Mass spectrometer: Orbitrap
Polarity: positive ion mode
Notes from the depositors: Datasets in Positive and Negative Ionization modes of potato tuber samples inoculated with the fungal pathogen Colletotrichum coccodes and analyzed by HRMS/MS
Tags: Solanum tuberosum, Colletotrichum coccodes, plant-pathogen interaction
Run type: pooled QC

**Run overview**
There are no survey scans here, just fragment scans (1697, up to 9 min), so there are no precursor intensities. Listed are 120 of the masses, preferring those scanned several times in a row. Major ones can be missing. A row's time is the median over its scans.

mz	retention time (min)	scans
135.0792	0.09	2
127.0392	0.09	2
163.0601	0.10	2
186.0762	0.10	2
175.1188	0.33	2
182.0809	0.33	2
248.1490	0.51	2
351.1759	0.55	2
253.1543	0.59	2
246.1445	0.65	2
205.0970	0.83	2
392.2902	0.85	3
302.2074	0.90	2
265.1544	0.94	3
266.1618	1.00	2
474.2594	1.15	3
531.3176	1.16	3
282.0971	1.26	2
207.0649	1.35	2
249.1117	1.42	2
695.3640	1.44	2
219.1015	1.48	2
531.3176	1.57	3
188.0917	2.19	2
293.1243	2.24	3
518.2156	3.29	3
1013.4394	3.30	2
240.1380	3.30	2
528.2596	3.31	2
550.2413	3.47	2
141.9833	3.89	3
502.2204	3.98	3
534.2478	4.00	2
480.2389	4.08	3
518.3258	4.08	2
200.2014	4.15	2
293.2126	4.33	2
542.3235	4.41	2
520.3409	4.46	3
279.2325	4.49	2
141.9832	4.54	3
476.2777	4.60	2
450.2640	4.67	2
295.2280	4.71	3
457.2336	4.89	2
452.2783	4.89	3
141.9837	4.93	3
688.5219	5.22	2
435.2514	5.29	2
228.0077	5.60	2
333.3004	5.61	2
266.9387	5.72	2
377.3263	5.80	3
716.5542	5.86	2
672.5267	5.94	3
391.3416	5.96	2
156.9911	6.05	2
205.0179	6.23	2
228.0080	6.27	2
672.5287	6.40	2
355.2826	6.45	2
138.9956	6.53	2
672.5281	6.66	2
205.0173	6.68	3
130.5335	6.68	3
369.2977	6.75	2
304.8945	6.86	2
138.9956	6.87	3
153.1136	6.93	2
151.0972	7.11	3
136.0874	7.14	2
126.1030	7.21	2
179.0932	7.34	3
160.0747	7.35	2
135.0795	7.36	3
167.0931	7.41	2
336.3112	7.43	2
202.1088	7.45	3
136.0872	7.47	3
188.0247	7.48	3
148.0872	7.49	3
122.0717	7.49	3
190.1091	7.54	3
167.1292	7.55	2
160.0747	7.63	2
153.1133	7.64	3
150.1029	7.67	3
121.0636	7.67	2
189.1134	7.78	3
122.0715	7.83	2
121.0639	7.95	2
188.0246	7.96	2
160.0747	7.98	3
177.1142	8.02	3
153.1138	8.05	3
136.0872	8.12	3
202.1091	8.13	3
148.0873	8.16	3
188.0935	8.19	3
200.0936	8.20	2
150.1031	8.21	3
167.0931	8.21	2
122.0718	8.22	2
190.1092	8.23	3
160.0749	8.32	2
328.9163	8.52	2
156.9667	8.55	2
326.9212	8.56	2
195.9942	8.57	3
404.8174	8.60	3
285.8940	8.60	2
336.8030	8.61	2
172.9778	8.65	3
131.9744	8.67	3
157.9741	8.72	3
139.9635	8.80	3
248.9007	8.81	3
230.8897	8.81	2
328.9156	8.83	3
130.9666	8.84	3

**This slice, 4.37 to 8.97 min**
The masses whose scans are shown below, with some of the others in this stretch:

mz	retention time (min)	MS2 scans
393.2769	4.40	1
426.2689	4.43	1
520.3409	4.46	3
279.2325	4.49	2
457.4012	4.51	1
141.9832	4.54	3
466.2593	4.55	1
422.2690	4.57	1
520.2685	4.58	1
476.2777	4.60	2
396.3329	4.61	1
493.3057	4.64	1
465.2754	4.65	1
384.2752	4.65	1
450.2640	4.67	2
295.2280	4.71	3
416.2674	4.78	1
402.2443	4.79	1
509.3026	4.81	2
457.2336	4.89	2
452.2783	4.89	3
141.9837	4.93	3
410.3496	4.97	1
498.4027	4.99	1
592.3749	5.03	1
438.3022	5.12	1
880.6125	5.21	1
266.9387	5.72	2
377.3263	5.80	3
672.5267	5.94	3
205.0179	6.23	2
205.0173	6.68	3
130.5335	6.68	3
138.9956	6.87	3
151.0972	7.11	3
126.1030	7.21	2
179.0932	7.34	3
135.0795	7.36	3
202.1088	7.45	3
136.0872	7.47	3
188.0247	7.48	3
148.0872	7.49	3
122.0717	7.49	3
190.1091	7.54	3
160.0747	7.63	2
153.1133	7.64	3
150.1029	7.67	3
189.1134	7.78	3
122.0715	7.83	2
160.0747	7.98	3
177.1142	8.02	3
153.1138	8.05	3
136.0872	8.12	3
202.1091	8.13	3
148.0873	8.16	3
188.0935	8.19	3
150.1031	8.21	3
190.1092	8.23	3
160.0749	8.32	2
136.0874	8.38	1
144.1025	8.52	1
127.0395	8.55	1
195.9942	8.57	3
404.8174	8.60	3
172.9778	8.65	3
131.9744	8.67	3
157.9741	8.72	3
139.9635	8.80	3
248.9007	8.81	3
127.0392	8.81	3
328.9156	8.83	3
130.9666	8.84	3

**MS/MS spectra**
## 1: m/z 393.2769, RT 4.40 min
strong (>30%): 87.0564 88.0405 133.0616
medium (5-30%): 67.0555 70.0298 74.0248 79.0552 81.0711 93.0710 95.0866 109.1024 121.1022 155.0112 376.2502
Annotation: [M+H]+ of FA 18:3 amide of asparagine, C22H36N2O4; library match, given at the level the spectrum supports.
Annotated peaks:
79.0552 = C6H7+
93.0710 = C7H9+
95.0866 = C7H11+
121.1022 = C9H13+
133.0616 = C4H9N2O3+
376.2502 = C22H34NO4+ loss of NH3

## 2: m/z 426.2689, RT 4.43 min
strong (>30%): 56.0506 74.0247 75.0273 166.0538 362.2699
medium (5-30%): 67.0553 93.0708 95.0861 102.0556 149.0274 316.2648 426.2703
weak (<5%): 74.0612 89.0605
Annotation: Ion C23H40NO4S+, likely [M+H]+ of C23H39NO4S; structure open. Likely class: Carboxylic acids and derivatives.
Annotated peaks:
67.0553 = C5H7+
74.0247 = C2H4NO2+
93.0708 = C7H9+
95.0861 = C7H11+
102.0556 = C4H8NO2+
149.0274 = C5H9O3S+
166.0538 = C5H12NO3S+
316.2648 = C21H34NO+
362.2699 = C22H36NO3+ loss of CH4OS
426.2703 = precursor

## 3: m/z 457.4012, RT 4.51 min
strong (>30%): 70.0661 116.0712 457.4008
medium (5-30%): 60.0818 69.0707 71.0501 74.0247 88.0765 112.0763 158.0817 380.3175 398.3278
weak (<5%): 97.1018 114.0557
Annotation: Tentative composition C26H53N2O4+.
Annotated peaks:
69.0707 = C5H9+
70.0661 = C4H8N+
71.0501 = C4H7O+
74.0247 = C2H4NO2+
88.0765 = C4H10NO+
97.1018 = C7H13+
112.0763 = C6H10NO+
114.0557 = C5H8NO2+
116.0712 = C5H10NO2+
158.0817 = C7H12NO3+
380.3175 = C23H42NO3+
398.3278 = C23H44NO4+ loss of C3H9N
457.4008 = precursor

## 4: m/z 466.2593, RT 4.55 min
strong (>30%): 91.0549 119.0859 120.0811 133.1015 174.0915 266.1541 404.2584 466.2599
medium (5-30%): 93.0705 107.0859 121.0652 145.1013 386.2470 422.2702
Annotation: Ion C28H36NO5+, likely [M+H]+ of C28H35NO5; structure open.
Annotated peaks:
91.0549 = C7H7+
93.0705 = C7H9+
107.0859 = C8H11+
119.0859 = C9H11+
120.0811 = C8H10N+
121.0652 = C8H9O+
133.1015 = C10H13+
145.1013 = C11H13+
174.0915 = C11H12NO+
266.1541 = C18H20NO+
386.2470 = C27H32NO+ loss of CH4O4
404.2584 = C27H34NO2+ loss of CH2O3
422.2702 = C27H36NO3+ loss of CO2
466.2599 = precursor

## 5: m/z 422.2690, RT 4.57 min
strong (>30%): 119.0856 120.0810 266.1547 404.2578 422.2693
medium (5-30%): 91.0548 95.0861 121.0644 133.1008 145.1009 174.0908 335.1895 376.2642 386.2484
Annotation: Composition C27H36NO3+; not identified further.
Annotated peaks:
91.0548 = C7H7+
95.0861 = C7H11+
119.0856 = C9H11+
120.0810 = C8H10N+
121.0644 = C8H9O+
133.1008 = C10H13+
145.1009 = C11H13+
174.0908 = C11H12NO+
266.1547 = C18H20NO+
335.1895 = C22H25NO2+•
376.2642 = C26H34NO+ loss of CH2O2
386.2484 = C27H32NO+ loss of 2 H2O
404.2578 = C27H34NO2+ loss of H2O
422.2693 = precursor

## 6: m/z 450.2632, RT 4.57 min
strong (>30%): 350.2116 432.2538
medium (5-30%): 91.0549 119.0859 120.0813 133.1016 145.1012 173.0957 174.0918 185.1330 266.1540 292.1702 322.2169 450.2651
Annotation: Composition C28H36NO4+; not identified further.
Annotated peaks:
91.0549 = C7H7+
119.0859 = C9H11+
120.0813 = C8H10N+
133.1016 = C10H13+
145.1012 = C11H13+
173.0957 = C12H13O+
174.0918 = C11H12NO+
185.1330 = C14H17+
266.1540 = C18H20NO+
292.1702 = C20H22NO+
322.2169 = C22H28NO+
350.2116 = C23H28NO2+
432.2538 = C28H34NO3+ loss of H2O
450.2651 = precursor

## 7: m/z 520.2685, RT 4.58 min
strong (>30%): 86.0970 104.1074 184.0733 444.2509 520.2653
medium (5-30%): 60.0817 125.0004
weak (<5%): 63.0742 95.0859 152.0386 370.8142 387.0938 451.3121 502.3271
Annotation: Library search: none. Ranked ion formulas (unconfirmed): C24H43NO9P+, score 0.18. Small ions: 104.1074 C5H14NO+, 86.0970 C5H12N+, 60.0817 C3H10N+. Commonly read as 104.1074 (choline), though other structures fit.

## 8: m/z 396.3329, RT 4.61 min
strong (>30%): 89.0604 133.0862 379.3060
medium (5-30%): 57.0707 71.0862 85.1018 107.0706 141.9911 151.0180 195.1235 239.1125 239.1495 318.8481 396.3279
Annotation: Tentatively 2-[2-[2-[2-(2-decoxyethoxy)ethoxy]ethoxy]ethoxy]ethanol, CCCCCCCCCCOCCOCCOCCOCCOCCO or a related isomer (C20H42O6, [M+NH4]+). Likely class: Organooxygen compounds.
Annotated peaks:
57.0707 = C4H9+
71.0862 = C5H11+
85.1018 = C6H13+
89.0604 = C4H9O2+
107.0706 = C4H11O3+
133.0862 = C6H13O3+
195.1235 = C8H19O5+
239.1495 = C10H23O6+
379.3060 = C20H43O6+ loss of NH3
396.3279 = precursor

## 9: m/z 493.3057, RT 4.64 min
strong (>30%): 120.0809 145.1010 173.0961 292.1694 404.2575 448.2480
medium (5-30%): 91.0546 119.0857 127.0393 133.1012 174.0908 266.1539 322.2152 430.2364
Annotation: Composition C30H41N2O4+; not identified further.
Annotated peaks:
91.0546 = C7H7+
119.0857 = C9H11+
120.0809 = C8H10N+
127.0393 = C6H7O3+
133.1012 = C10H13+
145.1010 = C11H13+
173.0961 = C12H13O+
174.0908 = C11H12NO+
266.1539 = C18H20NO+
292.1694 = C20H22NO+
322.2152 = C22H28NO+
404.2575 = C27H34NO2+ loss of C3H7NO2
430.2364 = C28H32NO3+
448.2480 = C28H34NO4+ loss of C2H7N

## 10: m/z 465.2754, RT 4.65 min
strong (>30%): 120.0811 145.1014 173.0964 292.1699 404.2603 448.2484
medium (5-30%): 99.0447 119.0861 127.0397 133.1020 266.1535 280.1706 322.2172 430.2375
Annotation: Composition C28H37N2O4+; not identified further.
Annotated peaks:
99.0447 = C5H7O2+
119.0861 = C9H11+
120.0811 = C8H10N+
127.0397 = C6H7O3+
133.1020 = C10H13+
145.1014 = C11H13+
173.0964 = C12H13O+
266.1535 = C18H20NO+
280.1706 = C19H22NO+
292.1699 = C20H22NO+
322.2172 = C22H28NO+
404.2603 = C27H34NO2+ loss of CH3NO2
430.2375 = C28H32NO3+ loss of H2O + NH3
448.2484 = C28H34NO4+ loss of NH3
Structure candidates for C28H33NO4 [M+NH4]+, most likely first:
arthriniumnin A, CC1=CCC(=O)OC23C(=O)NC(Cc4ccccc4)C2C(C)C(C)=CC3C=CCC(C)C1=O 0.22
other 0.78

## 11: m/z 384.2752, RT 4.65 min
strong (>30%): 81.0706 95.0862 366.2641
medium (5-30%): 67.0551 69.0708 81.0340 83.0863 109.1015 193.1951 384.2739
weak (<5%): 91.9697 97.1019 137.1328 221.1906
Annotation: Ion C21H38NO5+, likely [M+H]+ of C21H37NO5; structure open.
Annotated peaks:
67.0551 = C5H7+
69.0708 = C5H9+
81.0340 = C5H5O+
81.0706 = C6H9+
83.0863 = C6H11+
95.0862 = C7H11+
97.1019 = C7H13+
109.1015 = C8H13+
193.1951 = C14H25+
221.1906 = C15H25O+
366.2641 = C21H36NO4+ loss of H2O
384.2739 = precursor

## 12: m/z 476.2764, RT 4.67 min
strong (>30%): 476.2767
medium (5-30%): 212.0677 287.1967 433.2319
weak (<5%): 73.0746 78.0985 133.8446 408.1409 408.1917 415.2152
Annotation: Tentatively the lipid LPE 16:0 (C21H44NO7P, [M+Na]+). This scan alone may not settle the call.
Annotated peaks:
433.2319 = C19H39NaO7P+ loss of C2H5N
476.2767 = precursor

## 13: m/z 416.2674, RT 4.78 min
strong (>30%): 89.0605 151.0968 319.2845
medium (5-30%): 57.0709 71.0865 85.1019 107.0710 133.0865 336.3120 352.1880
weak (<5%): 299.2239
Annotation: Tentatively 2-[2-(2-dodecoxyethoxy)ethoxy]ethyl hydrogen sulfate, CCCCCCCCCCCCOCCOCCOCCOS(=O)(=O)O or a related isomer (C18H38O7S, [M+NH4]+). Likely class: Organic sulfuric acids and derivatives.
Annotated peaks:
57.0709 = C4H9+
71.0865 = C5H11+
85.1019 = C6H13+
89.0605 = C4H9O2+
107.0710 = C4H11O3+
133.0865 = C6H13O3+
151.0968 = C6H15O4+
319.2845 = C18H39O4+ loss of H3NO3S

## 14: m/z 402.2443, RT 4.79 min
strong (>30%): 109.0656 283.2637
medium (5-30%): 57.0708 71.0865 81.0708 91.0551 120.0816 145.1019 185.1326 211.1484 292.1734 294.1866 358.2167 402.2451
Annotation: Tentative composition C27H32NO2+. This scan alone may not settle the call.
Annotated peaks:
57.0708 = C4H9+
71.0865 = C5H11+
81.0708 = C6H9+
91.0551 = C7H7+
109.0656 = C7H9O+
120.0816 = C8H10N+
145.1019 = C11H13+
185.1326 = C14H17+
211.1484 = C16H19+
294.1866 = C20H24NO+
358.2167 = C25H28NO+ loss of C2H4O
402.2451 = precursor

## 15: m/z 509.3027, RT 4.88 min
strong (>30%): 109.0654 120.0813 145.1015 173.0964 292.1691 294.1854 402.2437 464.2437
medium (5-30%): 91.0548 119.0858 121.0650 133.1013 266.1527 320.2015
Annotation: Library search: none. No formula scored well. Losses from the precursor: C2H7N to 464.2437. Small ions: 145.1015 C11H13+, 133.1013 C10H13+, 121.0650 C8H9O+, 120.0813 C8H10N+, 119.0858 C9H11+, 109.0654 C7H9O+, 91.0548 C7H7+. Commonly read as 120.0813 (phenylalanine immonium), 91.0548 (benzyl or tropylium), though other structures fit.

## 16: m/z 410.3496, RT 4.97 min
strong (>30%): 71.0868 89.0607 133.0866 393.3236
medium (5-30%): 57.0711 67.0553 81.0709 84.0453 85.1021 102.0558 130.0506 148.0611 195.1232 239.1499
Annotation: Composition C21H48NO6+; not identified further. This scan alone may not settle the call.
Annotated peaks:
67.0553 = C5H7+
81.0709 = C6H9+
85.1021 = C6H13+
195.1232 = C8H19O5+
239.1499 = C10H23O6+

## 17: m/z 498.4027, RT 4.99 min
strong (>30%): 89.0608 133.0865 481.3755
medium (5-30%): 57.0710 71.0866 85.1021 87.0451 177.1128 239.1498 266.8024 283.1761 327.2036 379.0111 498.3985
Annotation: Ion C25H56NO8+, likely [M+NH4]+ of C25H52O8; structure open. This scan alone may not settle the call.
Annotated peaks:
85.1021 = C6H13+
87.0451 = C4H7O2+
89.0608 = C4H9O2+
133.0865 = C6H13O3+
177.1128 = C8H17O4+
239.1498 = C10H23O6+
283.1761 = C12H27O7+
481.3755 = C25H53O8+ loss of NH3
498.3985 = precursor
Structure candidates for C25H52O8 [M+NH4]+, most likely first:
CCCCCCCCCCCOCCOCCOCCOCCOCCOCCOCCO 0.34
other 0.66

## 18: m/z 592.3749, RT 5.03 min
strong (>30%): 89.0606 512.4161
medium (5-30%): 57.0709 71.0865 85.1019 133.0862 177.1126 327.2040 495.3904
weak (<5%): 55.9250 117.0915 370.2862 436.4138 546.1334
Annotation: Tentatively CCCCCCCCCCCCOCCOCCOCCOCCOCCOCCOCCOS(=O)(=O)O or a related isomer (C26H54O11S, [M+NH4]+).
Annotated peaks:
57.0709 = C4H9+
71.0865 = C5H11+
85.1019 = C6H13+
89.0606 = C4H9O2+
117.0915 = C6H13O2+
133.0862 = C6H13O3+
177.1126 = C8H17O4+
495.3904 = C26H55O8+ loss of H3NO3S

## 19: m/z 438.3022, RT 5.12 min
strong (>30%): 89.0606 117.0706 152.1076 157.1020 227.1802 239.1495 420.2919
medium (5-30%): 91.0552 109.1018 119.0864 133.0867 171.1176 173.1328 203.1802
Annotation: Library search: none. No formula scored well. Losses from the precursor: H2O to 420.2919. Small ions: 173.1328 C13H17+, 171.1176 C13H15+, 157.1020 C12H13+, 152.1076 C9H14NO+, 133.0867 C6H13O3+, 119.0864 C9H11+, 117.0706 C9H9+, 109.1018 C8H13+, 89.0606 C4H9O2+. Commonly read as 133.0867 (polyethylene glycol unit), 89.0606 (polyethylene glycol unit), though other structures fit.

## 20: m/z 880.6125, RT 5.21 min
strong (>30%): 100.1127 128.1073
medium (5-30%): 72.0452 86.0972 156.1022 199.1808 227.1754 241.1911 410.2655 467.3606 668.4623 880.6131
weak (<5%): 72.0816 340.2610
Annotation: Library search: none. No formula scored well. Small ions: 156.1022 C8H14NO2+, 128.1073 C7H14NO+, 100.1127 C6H14N+, 86.0972 C5H12N+, 72.0452 C3H6NO+.

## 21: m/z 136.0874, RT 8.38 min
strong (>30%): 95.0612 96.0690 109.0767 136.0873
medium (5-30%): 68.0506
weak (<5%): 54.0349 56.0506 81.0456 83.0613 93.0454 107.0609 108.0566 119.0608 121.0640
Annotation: Composition C7H10N3+; not identified further.
Annotated peaks:
81.0456 = C4H5N2+ loss of C3H5N
83.0613 = C4H7N2+ loss of C3H3N
93.0454 = C5H5N2+ loss of C2H5N
95.0612 = C5H7N2+ loss of C2H3N
109.0767 = C6H9N2+ loss of HCN
119.0608 = C7H7N2+ loss of NH3
136.0873 = precursor

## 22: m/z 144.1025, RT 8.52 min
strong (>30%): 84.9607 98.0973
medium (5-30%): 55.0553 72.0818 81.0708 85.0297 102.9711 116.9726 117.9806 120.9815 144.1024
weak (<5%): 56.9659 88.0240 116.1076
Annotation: Composition C7H14NO2+; not identified further.
Annotated peaks:
72.0818 = C4H10N+ loss of C3H4O2
81.0708 = C6H9+ loss of CH5NO2
98.0973 = C6H12N+ loss of CH2O2
144.1024 = precursor

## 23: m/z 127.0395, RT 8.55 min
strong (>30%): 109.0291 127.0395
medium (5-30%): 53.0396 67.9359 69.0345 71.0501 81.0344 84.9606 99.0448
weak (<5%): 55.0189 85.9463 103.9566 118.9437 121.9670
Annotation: Composition C6H7O3+; not identified further.
Annotated peaks:
53.0396 = C4H5+ loss of C2H2O3
69.0345 = C4H5O+ loss of C2H2O2
71.0501 = C4H7O+ loss of C2O2
81.0344 = C5H5O+ loss of CH2O2
99.0448 = C5H7O2+ loss of CO
109.0291 = C6H5O2+ loss of H2O
127.0395 = precursor

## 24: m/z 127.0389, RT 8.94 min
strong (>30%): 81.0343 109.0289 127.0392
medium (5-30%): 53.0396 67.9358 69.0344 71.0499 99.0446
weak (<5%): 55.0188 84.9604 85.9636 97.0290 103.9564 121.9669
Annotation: Composition C6H7O3+; not identified further.
Annotated peaks:
53.0396 = C4H5+ loss of C2H2O3
69.0344 = C4H5O+ loss of C2H2O2
71.0499 = C4H7O+ loss of C2O2
81.0343 = C5H5O+ loss of CH2O2
99.0446 = C5H7O2+ loss of CO
109.0289 = C6H5O2+ loss of H2O
127.0392 = precursor

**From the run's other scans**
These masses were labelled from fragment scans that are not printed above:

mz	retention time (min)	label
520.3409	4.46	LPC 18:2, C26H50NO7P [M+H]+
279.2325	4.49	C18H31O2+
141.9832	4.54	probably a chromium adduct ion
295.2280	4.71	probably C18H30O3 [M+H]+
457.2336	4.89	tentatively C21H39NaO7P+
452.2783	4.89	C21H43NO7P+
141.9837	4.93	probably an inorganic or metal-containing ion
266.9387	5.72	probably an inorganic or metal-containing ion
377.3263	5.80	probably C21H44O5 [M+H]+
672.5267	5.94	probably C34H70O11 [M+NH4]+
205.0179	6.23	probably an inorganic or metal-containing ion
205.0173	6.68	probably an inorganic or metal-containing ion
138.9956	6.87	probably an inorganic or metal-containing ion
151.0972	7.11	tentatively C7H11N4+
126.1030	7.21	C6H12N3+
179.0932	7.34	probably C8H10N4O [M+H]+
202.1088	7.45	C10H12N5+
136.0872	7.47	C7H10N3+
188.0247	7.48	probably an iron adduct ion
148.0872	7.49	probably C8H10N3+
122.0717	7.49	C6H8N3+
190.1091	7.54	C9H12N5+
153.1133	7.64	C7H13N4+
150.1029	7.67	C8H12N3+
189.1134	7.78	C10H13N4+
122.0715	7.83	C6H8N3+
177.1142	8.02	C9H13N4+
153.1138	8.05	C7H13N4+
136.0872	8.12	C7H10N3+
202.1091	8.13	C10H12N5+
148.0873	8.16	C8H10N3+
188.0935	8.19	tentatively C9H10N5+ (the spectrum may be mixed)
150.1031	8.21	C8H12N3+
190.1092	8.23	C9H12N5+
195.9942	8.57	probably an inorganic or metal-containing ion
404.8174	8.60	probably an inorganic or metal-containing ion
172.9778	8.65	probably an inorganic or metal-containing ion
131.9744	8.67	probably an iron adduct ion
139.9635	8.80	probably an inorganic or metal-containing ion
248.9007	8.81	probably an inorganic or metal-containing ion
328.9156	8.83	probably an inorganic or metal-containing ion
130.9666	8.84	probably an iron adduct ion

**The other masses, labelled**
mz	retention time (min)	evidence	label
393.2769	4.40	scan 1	putatively FA 18:3 amide of asparagine, C22H36N2O4 [M+H]+
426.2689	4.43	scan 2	probably C23H39NO4S [M+H]+
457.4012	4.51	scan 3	tentatively C26H53N2O4+
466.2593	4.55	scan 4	probably C28H35NO5 [M+H]+
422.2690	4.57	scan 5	C27H36NO3+
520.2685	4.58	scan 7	unknown
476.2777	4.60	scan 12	tentatively LPE 16:0, C21H44NO7P [M+Na]+
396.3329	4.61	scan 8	tentatively 2-[2-[2-[2-(2-decoxyethoxy)ethoxy]ethoxy]ethoxy]ethanol or an isomer, C20H42O6 [M+NH4]+, usually a lab contaminant
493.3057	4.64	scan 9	C30H41N2O4+
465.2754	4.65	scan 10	C28H37N2O4+
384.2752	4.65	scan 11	probably C21H37NO5 [M+H]+
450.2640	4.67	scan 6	C28H36NO4+
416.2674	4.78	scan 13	tentatively 2-[2-(2-dodecoxyethoxy)ethoxy]ethyl hydrogen sulfate or an isomer, C18H38O7S [M+NH4]+, usually a lab contaminant
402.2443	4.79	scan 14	tentatively C27H32NO2+
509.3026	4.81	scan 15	unknown
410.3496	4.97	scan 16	probably C21H48NO6+
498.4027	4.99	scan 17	probably C25H52O8 [M+NH4]+
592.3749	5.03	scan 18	tentatively CCCCCCCCCCCCOCCOCCOCCOCCOCCOCCOCCOS(=O)(=O)O or an isomer, C26H54O11S [M+NH4]+, usually a lab contaminant
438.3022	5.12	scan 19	unknown
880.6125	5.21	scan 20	unknown
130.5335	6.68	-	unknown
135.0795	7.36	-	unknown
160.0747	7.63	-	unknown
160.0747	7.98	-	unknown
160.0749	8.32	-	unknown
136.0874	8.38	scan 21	C7H10N3+
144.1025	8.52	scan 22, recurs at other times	C7H14NO2+ (perhaps background, or a peak's tail)
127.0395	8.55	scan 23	C6H7O3+
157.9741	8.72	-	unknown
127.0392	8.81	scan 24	C6H7O3+